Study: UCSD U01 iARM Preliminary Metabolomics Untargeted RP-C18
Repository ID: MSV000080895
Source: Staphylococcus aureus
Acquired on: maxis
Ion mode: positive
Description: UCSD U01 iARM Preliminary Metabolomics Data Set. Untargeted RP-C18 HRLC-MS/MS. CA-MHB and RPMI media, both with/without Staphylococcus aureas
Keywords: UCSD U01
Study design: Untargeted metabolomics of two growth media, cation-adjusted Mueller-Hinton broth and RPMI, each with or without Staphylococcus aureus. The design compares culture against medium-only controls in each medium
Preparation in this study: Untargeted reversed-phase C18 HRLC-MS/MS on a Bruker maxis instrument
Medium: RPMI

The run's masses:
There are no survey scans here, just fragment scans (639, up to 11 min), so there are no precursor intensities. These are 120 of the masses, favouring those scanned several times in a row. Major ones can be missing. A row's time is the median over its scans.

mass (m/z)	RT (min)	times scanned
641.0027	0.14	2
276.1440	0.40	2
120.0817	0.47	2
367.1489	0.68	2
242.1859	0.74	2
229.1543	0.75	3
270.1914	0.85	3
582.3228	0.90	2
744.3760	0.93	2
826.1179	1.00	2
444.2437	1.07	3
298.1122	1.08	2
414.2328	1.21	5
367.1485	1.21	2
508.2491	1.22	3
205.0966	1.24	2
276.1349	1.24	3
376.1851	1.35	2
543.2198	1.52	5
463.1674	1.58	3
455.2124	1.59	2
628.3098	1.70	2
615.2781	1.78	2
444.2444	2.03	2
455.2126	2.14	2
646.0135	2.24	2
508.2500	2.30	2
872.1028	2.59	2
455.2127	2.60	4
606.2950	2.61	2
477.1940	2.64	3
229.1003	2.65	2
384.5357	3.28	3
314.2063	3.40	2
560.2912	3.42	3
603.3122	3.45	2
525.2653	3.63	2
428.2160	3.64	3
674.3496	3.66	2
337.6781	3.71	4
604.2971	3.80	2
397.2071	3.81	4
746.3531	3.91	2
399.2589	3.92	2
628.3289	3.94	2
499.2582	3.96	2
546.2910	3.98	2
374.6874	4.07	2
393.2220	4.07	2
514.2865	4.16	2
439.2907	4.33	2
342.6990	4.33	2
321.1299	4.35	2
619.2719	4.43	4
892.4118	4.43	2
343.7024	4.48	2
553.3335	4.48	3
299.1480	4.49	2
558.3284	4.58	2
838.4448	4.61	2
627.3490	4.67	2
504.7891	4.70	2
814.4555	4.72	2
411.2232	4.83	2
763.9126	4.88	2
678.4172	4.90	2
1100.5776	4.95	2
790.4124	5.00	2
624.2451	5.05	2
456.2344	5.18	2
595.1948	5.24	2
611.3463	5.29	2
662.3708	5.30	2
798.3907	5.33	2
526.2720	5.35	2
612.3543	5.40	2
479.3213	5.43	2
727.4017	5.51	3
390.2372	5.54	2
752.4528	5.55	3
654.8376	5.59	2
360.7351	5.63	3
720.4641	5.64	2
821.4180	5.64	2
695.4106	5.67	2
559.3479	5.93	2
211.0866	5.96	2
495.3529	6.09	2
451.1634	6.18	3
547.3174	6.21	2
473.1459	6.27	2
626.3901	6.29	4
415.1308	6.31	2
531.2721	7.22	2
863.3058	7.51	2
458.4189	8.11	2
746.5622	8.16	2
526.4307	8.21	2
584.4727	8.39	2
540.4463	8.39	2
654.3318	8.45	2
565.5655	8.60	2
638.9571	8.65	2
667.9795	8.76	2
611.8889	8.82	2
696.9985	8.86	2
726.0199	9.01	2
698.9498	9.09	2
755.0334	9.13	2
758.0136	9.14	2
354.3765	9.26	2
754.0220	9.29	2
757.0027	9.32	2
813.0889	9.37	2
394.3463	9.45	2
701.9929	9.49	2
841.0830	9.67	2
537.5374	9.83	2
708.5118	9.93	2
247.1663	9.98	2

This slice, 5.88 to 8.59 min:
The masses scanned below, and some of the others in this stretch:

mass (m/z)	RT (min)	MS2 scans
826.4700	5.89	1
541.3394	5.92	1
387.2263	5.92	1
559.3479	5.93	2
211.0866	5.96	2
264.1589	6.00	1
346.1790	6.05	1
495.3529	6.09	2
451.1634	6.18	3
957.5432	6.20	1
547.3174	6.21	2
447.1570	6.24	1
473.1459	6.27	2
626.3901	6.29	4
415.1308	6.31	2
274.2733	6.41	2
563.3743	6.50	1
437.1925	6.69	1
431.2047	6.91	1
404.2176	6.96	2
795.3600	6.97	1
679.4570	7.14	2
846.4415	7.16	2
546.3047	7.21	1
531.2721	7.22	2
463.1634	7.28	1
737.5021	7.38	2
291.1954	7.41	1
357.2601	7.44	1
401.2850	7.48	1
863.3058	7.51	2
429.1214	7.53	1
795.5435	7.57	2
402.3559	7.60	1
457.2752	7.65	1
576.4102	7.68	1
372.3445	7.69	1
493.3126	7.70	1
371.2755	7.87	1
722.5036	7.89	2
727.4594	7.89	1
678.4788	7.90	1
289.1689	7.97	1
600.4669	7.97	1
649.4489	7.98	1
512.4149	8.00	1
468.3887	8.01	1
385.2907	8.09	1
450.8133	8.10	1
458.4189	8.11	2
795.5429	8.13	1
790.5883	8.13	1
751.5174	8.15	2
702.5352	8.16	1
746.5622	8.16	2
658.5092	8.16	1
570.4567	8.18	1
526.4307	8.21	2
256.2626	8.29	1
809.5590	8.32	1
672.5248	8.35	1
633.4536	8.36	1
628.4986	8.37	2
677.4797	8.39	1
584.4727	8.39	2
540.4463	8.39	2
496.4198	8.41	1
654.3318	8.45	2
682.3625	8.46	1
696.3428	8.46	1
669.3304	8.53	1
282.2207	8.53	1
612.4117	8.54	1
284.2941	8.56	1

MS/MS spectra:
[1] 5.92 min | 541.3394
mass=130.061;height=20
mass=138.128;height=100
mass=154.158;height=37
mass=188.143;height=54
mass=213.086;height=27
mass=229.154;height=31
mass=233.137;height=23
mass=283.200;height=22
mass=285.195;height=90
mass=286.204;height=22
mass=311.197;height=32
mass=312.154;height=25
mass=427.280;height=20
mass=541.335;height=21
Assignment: Low-mass fragments fit 154.158 C10H20N+.

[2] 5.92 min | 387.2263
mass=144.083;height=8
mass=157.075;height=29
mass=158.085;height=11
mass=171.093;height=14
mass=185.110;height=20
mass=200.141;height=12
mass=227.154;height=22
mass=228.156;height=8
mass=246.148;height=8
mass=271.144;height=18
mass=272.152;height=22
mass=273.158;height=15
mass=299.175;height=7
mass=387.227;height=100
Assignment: Ranked ion formulas (unconfirmed): C22H31N2O4+, score 0.20.

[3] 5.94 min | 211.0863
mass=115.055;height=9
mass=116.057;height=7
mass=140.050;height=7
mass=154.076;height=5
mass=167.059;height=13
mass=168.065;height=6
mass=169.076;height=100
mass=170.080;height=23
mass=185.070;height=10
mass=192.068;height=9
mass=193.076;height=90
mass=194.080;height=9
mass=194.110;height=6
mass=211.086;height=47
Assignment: C13H10N2O, seen as [M+H]+; assigned to 1-acetyl beta carboline, CC(=O)c1nccc2c1[nH]c1ccccc12.
Peak formulas, by exact mass:
- 115.055: C9H7+ (loss of C4H4N2O)
- 140.050: C10H6N+ (loss of C3H5NO)
- 169.076: C11H9N2+ (loss of C2H2O)
- 185.070: C11H9N2O+ (loss of C2H2)
- 193.076: C13H9N2+ (loss of H2O)
- 211.086: precursor
Structure candidates for C13H10N2O [M+H]+, most likely first:
- 0.92 1-acetyl beta carboline, CC(=O)c1nccc2c1[nH]c1ccccc12
- 0.08 not listed

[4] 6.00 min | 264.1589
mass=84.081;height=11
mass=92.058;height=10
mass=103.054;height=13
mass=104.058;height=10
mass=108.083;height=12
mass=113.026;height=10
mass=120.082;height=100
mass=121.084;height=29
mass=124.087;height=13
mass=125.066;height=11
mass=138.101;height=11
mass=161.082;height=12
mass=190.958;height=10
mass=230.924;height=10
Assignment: [M+H]+ of C15H21NO3; a weak lead is Phe-C6:0, CCCCCC(=O)NC(Cc1ccccc1)C(=O)O or something close to it.
Peak formulas, by exact mass:
- 84.081: C5H10N+
- 103.054: C8H7+
- 108.083: C7H10N+
- 120.082: C8H10N+
Structure candidates for C15H21NO3 [M+H]+, most likely first:
- 0.35 Phe-C6:0, CCCCCC(=O)NC(Cc1ccccc1)C(=O)O
- 0.16 2-(4-methylpentanoylamino)-3-phenylpropanoic acid, CC(C)CCC(=O)NC(Cc1ccccc1)C(=O)O
- 0.49 not listed

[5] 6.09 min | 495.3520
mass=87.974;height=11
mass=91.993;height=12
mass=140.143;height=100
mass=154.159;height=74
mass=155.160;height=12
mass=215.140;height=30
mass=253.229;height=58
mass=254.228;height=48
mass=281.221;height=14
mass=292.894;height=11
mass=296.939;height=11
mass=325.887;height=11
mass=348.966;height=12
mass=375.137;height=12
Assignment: Low-mass fragments fit 154.159 C10H20N+, 140.143 C9H18N+.

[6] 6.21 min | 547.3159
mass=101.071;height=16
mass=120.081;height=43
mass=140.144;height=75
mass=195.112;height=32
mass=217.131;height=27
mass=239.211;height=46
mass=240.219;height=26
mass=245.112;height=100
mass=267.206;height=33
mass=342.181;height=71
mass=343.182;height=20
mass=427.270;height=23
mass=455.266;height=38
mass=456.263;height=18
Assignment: Low-mass fragments fit 140.144 C9H18N+, 101.071 C4H9N2O+.

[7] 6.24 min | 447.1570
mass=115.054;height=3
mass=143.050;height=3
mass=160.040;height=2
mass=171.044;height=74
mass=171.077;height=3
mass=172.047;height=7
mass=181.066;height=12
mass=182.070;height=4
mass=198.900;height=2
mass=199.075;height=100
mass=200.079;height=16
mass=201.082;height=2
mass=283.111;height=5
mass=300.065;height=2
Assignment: Ion C22H27N2O6S+, likely [M+H]+ of C22H26N2O6S; structure open.

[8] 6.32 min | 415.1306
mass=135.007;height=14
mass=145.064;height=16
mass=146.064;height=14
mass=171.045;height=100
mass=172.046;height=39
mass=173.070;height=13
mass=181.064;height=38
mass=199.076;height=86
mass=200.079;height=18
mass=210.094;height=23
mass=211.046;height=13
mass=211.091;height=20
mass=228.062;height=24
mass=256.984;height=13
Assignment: [M+H]+ of C21H22N2O5S; best candidate, uncertain: nafcillin, CCOc1ccc2ccccc2c1C(O)=NC1C(=O)N2C1SC(C)(C)C2C(=O)O.
Peak formulas, by exact mass:
- 145.064: C10H9O+
- 146.064: C6H12NOS+
- 211.091: C10H15N2OS+
Structure candidates for C21H22N2O5S [M+H]+, most likely first:
- 0.58 nafcillin, CCOc1ccc2ccccc2c1C(O)=NC1C(=O)N2C1SC(C)(C)C2C(=O)O
- 0.42 not listed

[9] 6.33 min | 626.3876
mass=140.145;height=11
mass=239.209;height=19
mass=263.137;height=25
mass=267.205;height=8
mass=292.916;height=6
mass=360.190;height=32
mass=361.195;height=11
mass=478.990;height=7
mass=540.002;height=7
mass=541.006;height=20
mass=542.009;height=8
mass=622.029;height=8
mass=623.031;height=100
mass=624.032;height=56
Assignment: Ion formula probably C34H52N5O6+. Much of the strong signal is not assigned to this ion.

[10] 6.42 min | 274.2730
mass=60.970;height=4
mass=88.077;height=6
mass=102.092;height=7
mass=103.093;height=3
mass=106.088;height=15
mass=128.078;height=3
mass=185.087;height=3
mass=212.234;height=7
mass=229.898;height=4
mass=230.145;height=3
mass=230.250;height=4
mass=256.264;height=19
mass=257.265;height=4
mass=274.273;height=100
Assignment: Ion formula probably C16H36NO2+.

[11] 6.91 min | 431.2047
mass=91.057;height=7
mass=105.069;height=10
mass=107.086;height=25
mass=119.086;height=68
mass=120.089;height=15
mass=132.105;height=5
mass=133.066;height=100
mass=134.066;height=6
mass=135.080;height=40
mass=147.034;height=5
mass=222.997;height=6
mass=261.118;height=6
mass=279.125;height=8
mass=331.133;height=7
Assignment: Ion formula probably C24H31O7+.
Peak formulas, by exact mass:
- 105.069: C8H9+
- 107.086: C8H11+
- 119.086: C9H11+
- 133.066: C9H9O+
- 135.080: C9H11O+
- 279.125: C15H19O5+
- 331.133: C22H19O3+

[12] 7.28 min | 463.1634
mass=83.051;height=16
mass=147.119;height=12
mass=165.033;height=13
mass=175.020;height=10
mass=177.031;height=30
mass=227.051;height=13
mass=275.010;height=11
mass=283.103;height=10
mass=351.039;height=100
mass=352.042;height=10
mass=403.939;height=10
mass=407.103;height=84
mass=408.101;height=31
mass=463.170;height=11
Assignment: Neutral losses: C4H8 to 407.103, C6H12O6 to 283.103.

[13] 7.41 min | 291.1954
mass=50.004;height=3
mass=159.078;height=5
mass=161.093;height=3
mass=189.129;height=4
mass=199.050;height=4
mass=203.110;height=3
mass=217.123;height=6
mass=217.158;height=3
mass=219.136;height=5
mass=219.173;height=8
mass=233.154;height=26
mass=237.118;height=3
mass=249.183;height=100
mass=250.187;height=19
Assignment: Ion formula C18H27O3+; adduct and structure open.
Peak formulas, by exact mass:
- 189.129: C13H17O+
- 217.123: C14H17O2+ (loss of C4H10O)
- 219.173: C15H23O+ (loss of C3H4O2)
- 233.154: C15H21O2+ (loss of C3H6O)
- 249.183: C16H25O2+ (loss of C2H2O)
Structure candidates, most likely first:
- 0.08 COC(=O)CC(O)c1cc(C(C)(C)C)c(O)c(C(C)(C)C)c1 as [M+H-H2O]+
- 0.05 1-(3,5-ditert-butyl-4-hydroxyphenyl)butane-1,3-dione, CC(=O)CC(=O)c1cc(C(C)(C)C)c(O)c(C(C)(C)C)c1 as [M+H]+
- 0.87 not listed

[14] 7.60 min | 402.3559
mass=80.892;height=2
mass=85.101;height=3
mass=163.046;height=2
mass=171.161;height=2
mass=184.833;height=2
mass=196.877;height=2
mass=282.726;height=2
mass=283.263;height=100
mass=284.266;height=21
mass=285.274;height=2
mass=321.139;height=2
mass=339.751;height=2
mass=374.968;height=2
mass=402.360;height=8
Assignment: [M]+ of C23H48NO4; a weak lead is 2-hexadecanoyloxyethyl-bis(2-hydroxyethyl)-methylazanium, CCCCCCCCCCCCCCCC(=O)OCC[N+](C)(CCO)CCO or something close to it. This scan alone may not settle the call.
Peak formulas, by exact mass:
- 283.263: C18H35O2+
- 402.360: precursor

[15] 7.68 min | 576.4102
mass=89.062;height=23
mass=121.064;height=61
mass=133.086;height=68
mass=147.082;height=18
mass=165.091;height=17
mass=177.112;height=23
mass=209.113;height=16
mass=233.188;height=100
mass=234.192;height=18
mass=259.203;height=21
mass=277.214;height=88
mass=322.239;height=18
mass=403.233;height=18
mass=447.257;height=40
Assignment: Ion formula probably C30H58NO9+.
Peak formulas, by exact mass:
- 89.062: C4H9O2+
- 121.064: C8H9O+
- 133.086: C6H13O3+
- 147.082: C10H11O+
- 165.091: C10H13O2+
- 177.112: C8H17O4+
- 277.214: C18H29O2+
- 403.233: C20H35O8+
- 447.257: C22H39O9+
Structure candidates for C30H54O9 [M+NH4]+, most likely first:
- 0.07 CCCCCCCCc1ccc(OCCOCCOCCOCCOCCOCCOCCOCCO)cc1
- 0.03 CCCCCCCCc1ccccc1OCCOCCOCCOCCOCCOCCOCCOCCO
- 0.90 not listed

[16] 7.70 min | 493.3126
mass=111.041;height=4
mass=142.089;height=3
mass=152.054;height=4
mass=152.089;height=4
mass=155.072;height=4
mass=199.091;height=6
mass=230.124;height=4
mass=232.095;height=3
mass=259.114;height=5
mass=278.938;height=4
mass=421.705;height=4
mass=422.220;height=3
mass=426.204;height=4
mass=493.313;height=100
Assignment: Ion formula probably C26H46NaO7+. This spectrum alone may not be enough to confirm it.

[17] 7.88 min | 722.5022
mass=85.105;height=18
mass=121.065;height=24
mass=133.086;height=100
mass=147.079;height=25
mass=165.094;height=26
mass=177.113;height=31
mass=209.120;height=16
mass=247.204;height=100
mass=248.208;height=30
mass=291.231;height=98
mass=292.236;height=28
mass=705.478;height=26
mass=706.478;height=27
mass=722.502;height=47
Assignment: Ion formula C37H72NO12+; adduct and structure open.
Peak formulas, by exact mass:
- 121.065: C8H9O+
- 133.086: C6H13O3+
- 147.079: C10H11O+
- 177.113: C8H17O4+
- 209.120: C12H17O3+
- 247.204: C17H27O+
- 291.231: C19H31O2+
- 705.478: C37H69O12+ (loss of NH3)
- 706.478: C36H68NO12+ (loss of CH4)
- 722.502: precursor

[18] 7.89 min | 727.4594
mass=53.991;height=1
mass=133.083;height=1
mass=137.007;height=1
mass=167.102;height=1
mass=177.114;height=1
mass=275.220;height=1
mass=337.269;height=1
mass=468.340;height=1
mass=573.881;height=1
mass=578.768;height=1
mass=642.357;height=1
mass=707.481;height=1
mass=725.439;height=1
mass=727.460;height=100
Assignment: Ion formula C37H68NaO12+; adduct and structure open. Another ion of the same compound would help confirm this.

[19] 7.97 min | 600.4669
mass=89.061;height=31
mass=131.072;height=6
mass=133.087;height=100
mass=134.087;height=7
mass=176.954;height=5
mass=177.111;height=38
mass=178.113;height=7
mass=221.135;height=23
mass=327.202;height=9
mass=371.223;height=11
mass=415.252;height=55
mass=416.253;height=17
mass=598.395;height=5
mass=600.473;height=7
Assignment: Likely Polidocanol, CCCCCCCCCCCCOCCOCCOCCOCCOCCOCCOCCOCCOCCO or a close isomer (C30H62O10, [M+NH4]+).
Peak formulas, by exact mass:
- 89.061: C4H9O2+
- 131.072: C6H11O3+
- 133.087: C6H13O3+
- 177.111: C8H17O4+
- 221.135: C17H17+
- 327.202: C14H31O8+
- 415.252: C18H39O10+
- 600.473: precursor

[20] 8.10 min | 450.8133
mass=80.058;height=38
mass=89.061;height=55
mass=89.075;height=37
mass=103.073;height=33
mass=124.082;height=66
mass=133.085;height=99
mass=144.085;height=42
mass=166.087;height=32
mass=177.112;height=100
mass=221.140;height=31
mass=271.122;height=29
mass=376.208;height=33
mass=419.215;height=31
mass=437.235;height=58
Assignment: Low-mass fragments fit 89.061 C4H9O2+.

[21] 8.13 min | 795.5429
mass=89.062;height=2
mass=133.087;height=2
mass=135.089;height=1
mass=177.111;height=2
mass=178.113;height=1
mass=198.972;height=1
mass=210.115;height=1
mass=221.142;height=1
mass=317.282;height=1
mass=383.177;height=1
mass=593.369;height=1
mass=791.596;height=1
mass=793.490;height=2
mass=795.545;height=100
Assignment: Low-mass fragments fit 89.062 C4H9O2+.

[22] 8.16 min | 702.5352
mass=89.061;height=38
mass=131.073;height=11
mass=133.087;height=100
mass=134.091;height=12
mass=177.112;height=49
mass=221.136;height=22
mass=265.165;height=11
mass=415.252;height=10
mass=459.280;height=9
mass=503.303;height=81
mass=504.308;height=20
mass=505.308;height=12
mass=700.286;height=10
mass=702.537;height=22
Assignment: Ion formula probably C35H76NO12+.
Peak formulas, by exact mass:
- 89.061: C4H9O2+
- 133.087: C6H13O3+
- 177.112: C8H17O4+
- 265.165: C12H25O6+
- 415.252: C18H39O10+
- 459.280: C20H43O11+
- 503.303: C22H47O12+
- 702.537: precursor
Structure candidates for C35H72O12 [M+NH4]+, most likely first:
- 0.26 CCCCCCCCCCCCCOCCOCCOCCOCCOCCOCCOCCOCCOCCOCCOCCO
- 0.04 CCCCCCCCCCCC(C)OCCOCCOCCOCCOCCOCCOCCOCCOCCOCCOCCO (in silico)
- 0.70 not listed

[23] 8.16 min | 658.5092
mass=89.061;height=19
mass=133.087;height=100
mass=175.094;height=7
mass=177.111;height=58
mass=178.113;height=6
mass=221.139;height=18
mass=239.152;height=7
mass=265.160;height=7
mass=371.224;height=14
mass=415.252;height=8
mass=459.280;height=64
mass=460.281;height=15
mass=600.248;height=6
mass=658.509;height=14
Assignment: Ion C33H72NO11+, likely [M+NH4]+ of C33H68O11; structure open. Class: Organooxygen compounds.
Peak formulas, by exact mass:
- 89.061: C4H9O2+
- 133.087: C6H13O3+
- 177.111: C8H17O4+
- 221.139: C10H21O5+
- 239.152: C10H23O6+
- 265.160: C19H21O+
- 415.252: C18H39O10+
- 459.280: C20H43O11+
- 658.509: precursor
Structure candidates for C33H68O11 [M+NH4]+, most likely first:
- 0.18 CCCCCCCCCCCC(C)OCCOCCOCCOCCOCCOCCOCCOCCOCCOCCO
- 0.11 C13-Alcohol-10-ethoxylate, CCCCCCCCCCCCCOCCOCCOCCOCCOCCOCCOCCOCCOCCOCCO
- 0.71 not listed

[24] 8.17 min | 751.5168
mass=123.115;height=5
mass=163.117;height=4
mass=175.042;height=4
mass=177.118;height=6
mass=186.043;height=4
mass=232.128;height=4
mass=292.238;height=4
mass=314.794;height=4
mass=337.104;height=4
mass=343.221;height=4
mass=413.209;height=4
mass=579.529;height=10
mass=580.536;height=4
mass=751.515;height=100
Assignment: Ion formula probably C37H76NaO13+. Another ion of the same compound would help confirm this.

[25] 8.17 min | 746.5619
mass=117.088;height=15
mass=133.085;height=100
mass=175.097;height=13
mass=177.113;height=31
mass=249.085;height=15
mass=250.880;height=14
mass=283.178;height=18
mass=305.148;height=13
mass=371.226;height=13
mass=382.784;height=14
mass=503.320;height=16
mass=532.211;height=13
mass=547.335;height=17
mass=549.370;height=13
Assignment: Ion C37H80NO13+, likely [M+NH4]+ of C37H76O13; structure open.

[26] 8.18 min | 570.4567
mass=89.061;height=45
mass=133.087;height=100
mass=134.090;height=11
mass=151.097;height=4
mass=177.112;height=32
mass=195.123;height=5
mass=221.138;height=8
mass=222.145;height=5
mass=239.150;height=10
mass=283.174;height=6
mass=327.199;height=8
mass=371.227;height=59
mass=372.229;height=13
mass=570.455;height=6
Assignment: Ion C29H64NO9+, likely [M+NH4]+ of C29H60O9; structure open.
Peak formulas, by exact mass:
- 89.061: C4H9O2+
- 133.087: C6H13O3+
- 151.097: C6H15O4+
- 177.112: C8H17O4+
- 195.123: C8H19O5+
- 221.138: C10H21O5+
- 239.150: C10H23O6+
- 283.174: C12H27O7+
- 327.199: C14H31O8+
- 371.227: C16H35O9+
- 570.455: precursor
Structure candidates for C29H60O9 [M+NH4]+, most likely first:
- 0.26 CCCCCCCCCCCC(C)OCCOCCOCCOCCOCCOCCOCCOCCO
- 0.14 CCCCCCCCCCCCCOCCOCCOCCOCCOCCOCCOCCOCCO
- 0.04 CCCCCCCCCCC(CC)OCCOCCOCCOCCOCCOCCOCCOCCO (in silico)
- 0.03 CCCCCCC(CCCCCC)OCCOCCOCCOCCOCCOCCOCCOCCO (in silico)
- 0.53 not listed

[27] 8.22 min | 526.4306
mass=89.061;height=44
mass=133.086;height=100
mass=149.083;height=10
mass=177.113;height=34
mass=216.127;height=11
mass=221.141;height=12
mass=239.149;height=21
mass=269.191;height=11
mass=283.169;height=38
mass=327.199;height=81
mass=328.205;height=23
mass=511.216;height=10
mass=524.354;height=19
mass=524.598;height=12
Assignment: Ion C27H60NO8+, likely [M+NH4]+ of C27H56O8; structure open. Class: Organooxygen compounds. This scan alone may not settle the call.
Peak formulas, by exact mass:
- 149.083: C6H13O4+
- 239.149: C10H23O6+
- 269.191: C19H25O+
Structure candidates for C27H56O8 [M+NH4]+, most likely first:
- 0.17 CCCCCCCCCCCCCOCCOCCOCCOCCOCCOCCOCCO
- 0.09 CCCCCCCCCCCC(C)OCCOCCOCCOCCOCCOCCOCCO (in silico)
- 0.74 not listed

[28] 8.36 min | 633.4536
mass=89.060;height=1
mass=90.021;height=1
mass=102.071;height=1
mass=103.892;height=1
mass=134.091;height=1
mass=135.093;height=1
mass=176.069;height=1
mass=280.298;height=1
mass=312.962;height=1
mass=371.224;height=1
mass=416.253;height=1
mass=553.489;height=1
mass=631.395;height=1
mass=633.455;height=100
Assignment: Ion formula probably C32H66NaO10+. Another ion of the same compound would help confirm this.

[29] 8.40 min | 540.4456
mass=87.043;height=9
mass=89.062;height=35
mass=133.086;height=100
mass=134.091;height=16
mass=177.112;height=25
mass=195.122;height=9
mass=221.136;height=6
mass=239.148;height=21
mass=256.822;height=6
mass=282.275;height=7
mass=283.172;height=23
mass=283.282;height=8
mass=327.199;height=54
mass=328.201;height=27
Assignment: Ion formula probably C28H62NO8+.
Peak formulas, by exact mass:
- 87.043: C4H7O2+
- 195.122: C8H19O5+
- 239.148: C10H23O6+
- 327.199: C14H31O8+

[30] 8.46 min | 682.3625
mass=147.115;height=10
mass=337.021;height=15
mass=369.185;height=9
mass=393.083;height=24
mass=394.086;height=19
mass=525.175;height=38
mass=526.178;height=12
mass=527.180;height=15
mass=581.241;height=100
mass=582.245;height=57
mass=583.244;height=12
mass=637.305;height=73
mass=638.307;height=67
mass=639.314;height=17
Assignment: Neutral losses: C2H7N to 637.305.

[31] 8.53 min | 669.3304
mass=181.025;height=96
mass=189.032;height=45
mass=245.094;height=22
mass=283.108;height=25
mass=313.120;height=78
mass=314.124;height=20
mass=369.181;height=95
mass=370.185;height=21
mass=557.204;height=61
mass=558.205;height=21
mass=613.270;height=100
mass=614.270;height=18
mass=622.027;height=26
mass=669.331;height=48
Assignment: Neutral losses: C4H8 to 613.270.

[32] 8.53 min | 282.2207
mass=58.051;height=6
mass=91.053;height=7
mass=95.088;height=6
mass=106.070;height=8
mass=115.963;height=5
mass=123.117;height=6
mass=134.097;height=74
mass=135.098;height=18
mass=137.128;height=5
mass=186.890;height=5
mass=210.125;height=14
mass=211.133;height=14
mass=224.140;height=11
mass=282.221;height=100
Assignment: [M+H]+ of C20H27N, probably DBDPA, CC(C)(C)c1ccc(Nc2ccc(C(C)(C)C)cc2)cc1.
Peak formulas, by exact mass:
- 91.053: C7H7+
- 123.117: C9H15+
- 134.097: C9H12N+
- 282.221: precursor
Structure candidates for C20H27N [M+H]+, most likely first:
- 0.70 DBDPA, CC(C)(C)c1ccc(Nc2ccc(C(C)(C)C)cc2)cc1
- 0.30 not listed

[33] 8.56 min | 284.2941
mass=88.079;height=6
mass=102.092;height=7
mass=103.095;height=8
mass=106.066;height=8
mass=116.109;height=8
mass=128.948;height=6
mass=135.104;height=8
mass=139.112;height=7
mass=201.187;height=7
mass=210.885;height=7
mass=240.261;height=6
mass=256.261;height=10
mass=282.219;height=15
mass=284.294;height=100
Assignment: Ion formula probably C18H38NO+. This scan alone may not settle the call.

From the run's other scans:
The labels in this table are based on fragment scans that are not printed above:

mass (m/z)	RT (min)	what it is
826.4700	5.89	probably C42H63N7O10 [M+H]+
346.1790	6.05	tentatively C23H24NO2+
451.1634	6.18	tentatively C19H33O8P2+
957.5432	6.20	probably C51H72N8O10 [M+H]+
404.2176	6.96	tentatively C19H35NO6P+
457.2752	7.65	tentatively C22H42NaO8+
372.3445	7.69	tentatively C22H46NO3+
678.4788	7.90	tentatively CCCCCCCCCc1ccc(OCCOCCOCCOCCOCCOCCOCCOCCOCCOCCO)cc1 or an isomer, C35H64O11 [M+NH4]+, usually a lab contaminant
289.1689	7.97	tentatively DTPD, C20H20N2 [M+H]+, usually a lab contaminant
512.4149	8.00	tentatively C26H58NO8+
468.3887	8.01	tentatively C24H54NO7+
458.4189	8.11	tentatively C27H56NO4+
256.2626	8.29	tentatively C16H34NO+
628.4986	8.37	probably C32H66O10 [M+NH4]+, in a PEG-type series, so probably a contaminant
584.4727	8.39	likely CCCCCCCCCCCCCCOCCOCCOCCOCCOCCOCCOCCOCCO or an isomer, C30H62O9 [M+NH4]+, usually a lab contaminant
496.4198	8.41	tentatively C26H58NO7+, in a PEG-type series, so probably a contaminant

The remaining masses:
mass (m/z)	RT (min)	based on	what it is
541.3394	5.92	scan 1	unlabelled
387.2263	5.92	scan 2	unlabelled
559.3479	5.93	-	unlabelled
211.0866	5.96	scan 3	1-acetyl beta carboline, C13H10N2O [M+H]+
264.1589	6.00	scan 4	tentatively Phe-C6:0 or an isomer, C15H21NO3 [M+H]+
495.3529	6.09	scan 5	unlabelled
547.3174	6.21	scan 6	unlabelled
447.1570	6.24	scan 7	probably C22H26N2O6S [M+H]+
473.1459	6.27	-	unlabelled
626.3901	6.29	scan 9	tentatively C34H52N5O6+ (the spectrum may be mixed)
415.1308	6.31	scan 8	tentatively nafcillin, C21H22N2O5S [M+H]+
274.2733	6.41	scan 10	tentatively C16H36NO2+
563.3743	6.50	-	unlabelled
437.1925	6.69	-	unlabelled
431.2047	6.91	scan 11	tentatively C24H31O7+
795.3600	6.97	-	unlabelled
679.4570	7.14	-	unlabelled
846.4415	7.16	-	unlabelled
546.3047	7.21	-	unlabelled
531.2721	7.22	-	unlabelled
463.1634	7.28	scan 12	unlabelled
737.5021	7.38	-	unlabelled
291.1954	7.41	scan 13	C18H27O3+
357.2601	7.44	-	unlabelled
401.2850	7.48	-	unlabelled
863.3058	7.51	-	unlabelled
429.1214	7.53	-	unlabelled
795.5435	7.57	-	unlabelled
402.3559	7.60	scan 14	tentatively 2-hexadecanoyloxyethyl-bis(2-hydroxyethyl)-methylazanium or an isomer, C23H48NO4 [M]+, usually a lab contaminant
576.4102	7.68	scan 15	tentatively C30H58NO9+
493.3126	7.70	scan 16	tentatively C26H46NaO7+
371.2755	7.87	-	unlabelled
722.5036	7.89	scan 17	C37H72NO12+
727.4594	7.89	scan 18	probably C37H68NaO12+
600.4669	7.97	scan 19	likely Polidocanol or an isomer, C30H62O10 [M+NH4]+, usually a lab contaminant
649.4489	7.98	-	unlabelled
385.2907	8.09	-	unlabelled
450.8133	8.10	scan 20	unlabelled
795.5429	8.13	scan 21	unlabelled
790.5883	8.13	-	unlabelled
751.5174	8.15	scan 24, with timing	probably [M+Na]+ of the molecule that gives 746.5622 (C37H76O13)
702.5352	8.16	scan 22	tentatively C35H76NO12+
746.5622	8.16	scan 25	probably C37H76O13 [M+NH4]+
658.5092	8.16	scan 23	probably C33H68O11 [M+NH4]+
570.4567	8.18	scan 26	probably C29H60O9 [M+NH4]+
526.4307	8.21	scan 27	probably C27H56O8 [M+NH4]+
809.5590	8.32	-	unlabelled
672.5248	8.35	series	likely an ethoxylated polymer, one of a series with steps of C2H4O
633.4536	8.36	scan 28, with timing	probably [M+Na]+ of the molecule that gives 628.4986 (C32H66O10), in a PEG-type series, so probably a contaminant
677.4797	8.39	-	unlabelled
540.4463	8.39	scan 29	tentatively C28H62NO8+, in a PEG-type series, so probably a contaminant
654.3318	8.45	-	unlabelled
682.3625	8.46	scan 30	unlabelled
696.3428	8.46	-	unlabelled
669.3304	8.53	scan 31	unlabelled
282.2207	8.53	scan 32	likely DBDPA, C20H27N [M+H]+, usually a lab contaminant
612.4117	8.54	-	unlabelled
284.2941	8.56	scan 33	tentatively C18H38NO+

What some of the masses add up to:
- At 8.16 min, 2 masses probably come from one molecule, C37H76O13: 746.5622 [M+NH4]+ and 751.5174 [M+Na]+.
- At 8.37 min, 2 masses probably come from one molecule, C32H66O10, in a PEG-type series, so probably a contaminant: 628.4986 [M+NH4]+ and 633.4536 [M+Na]+.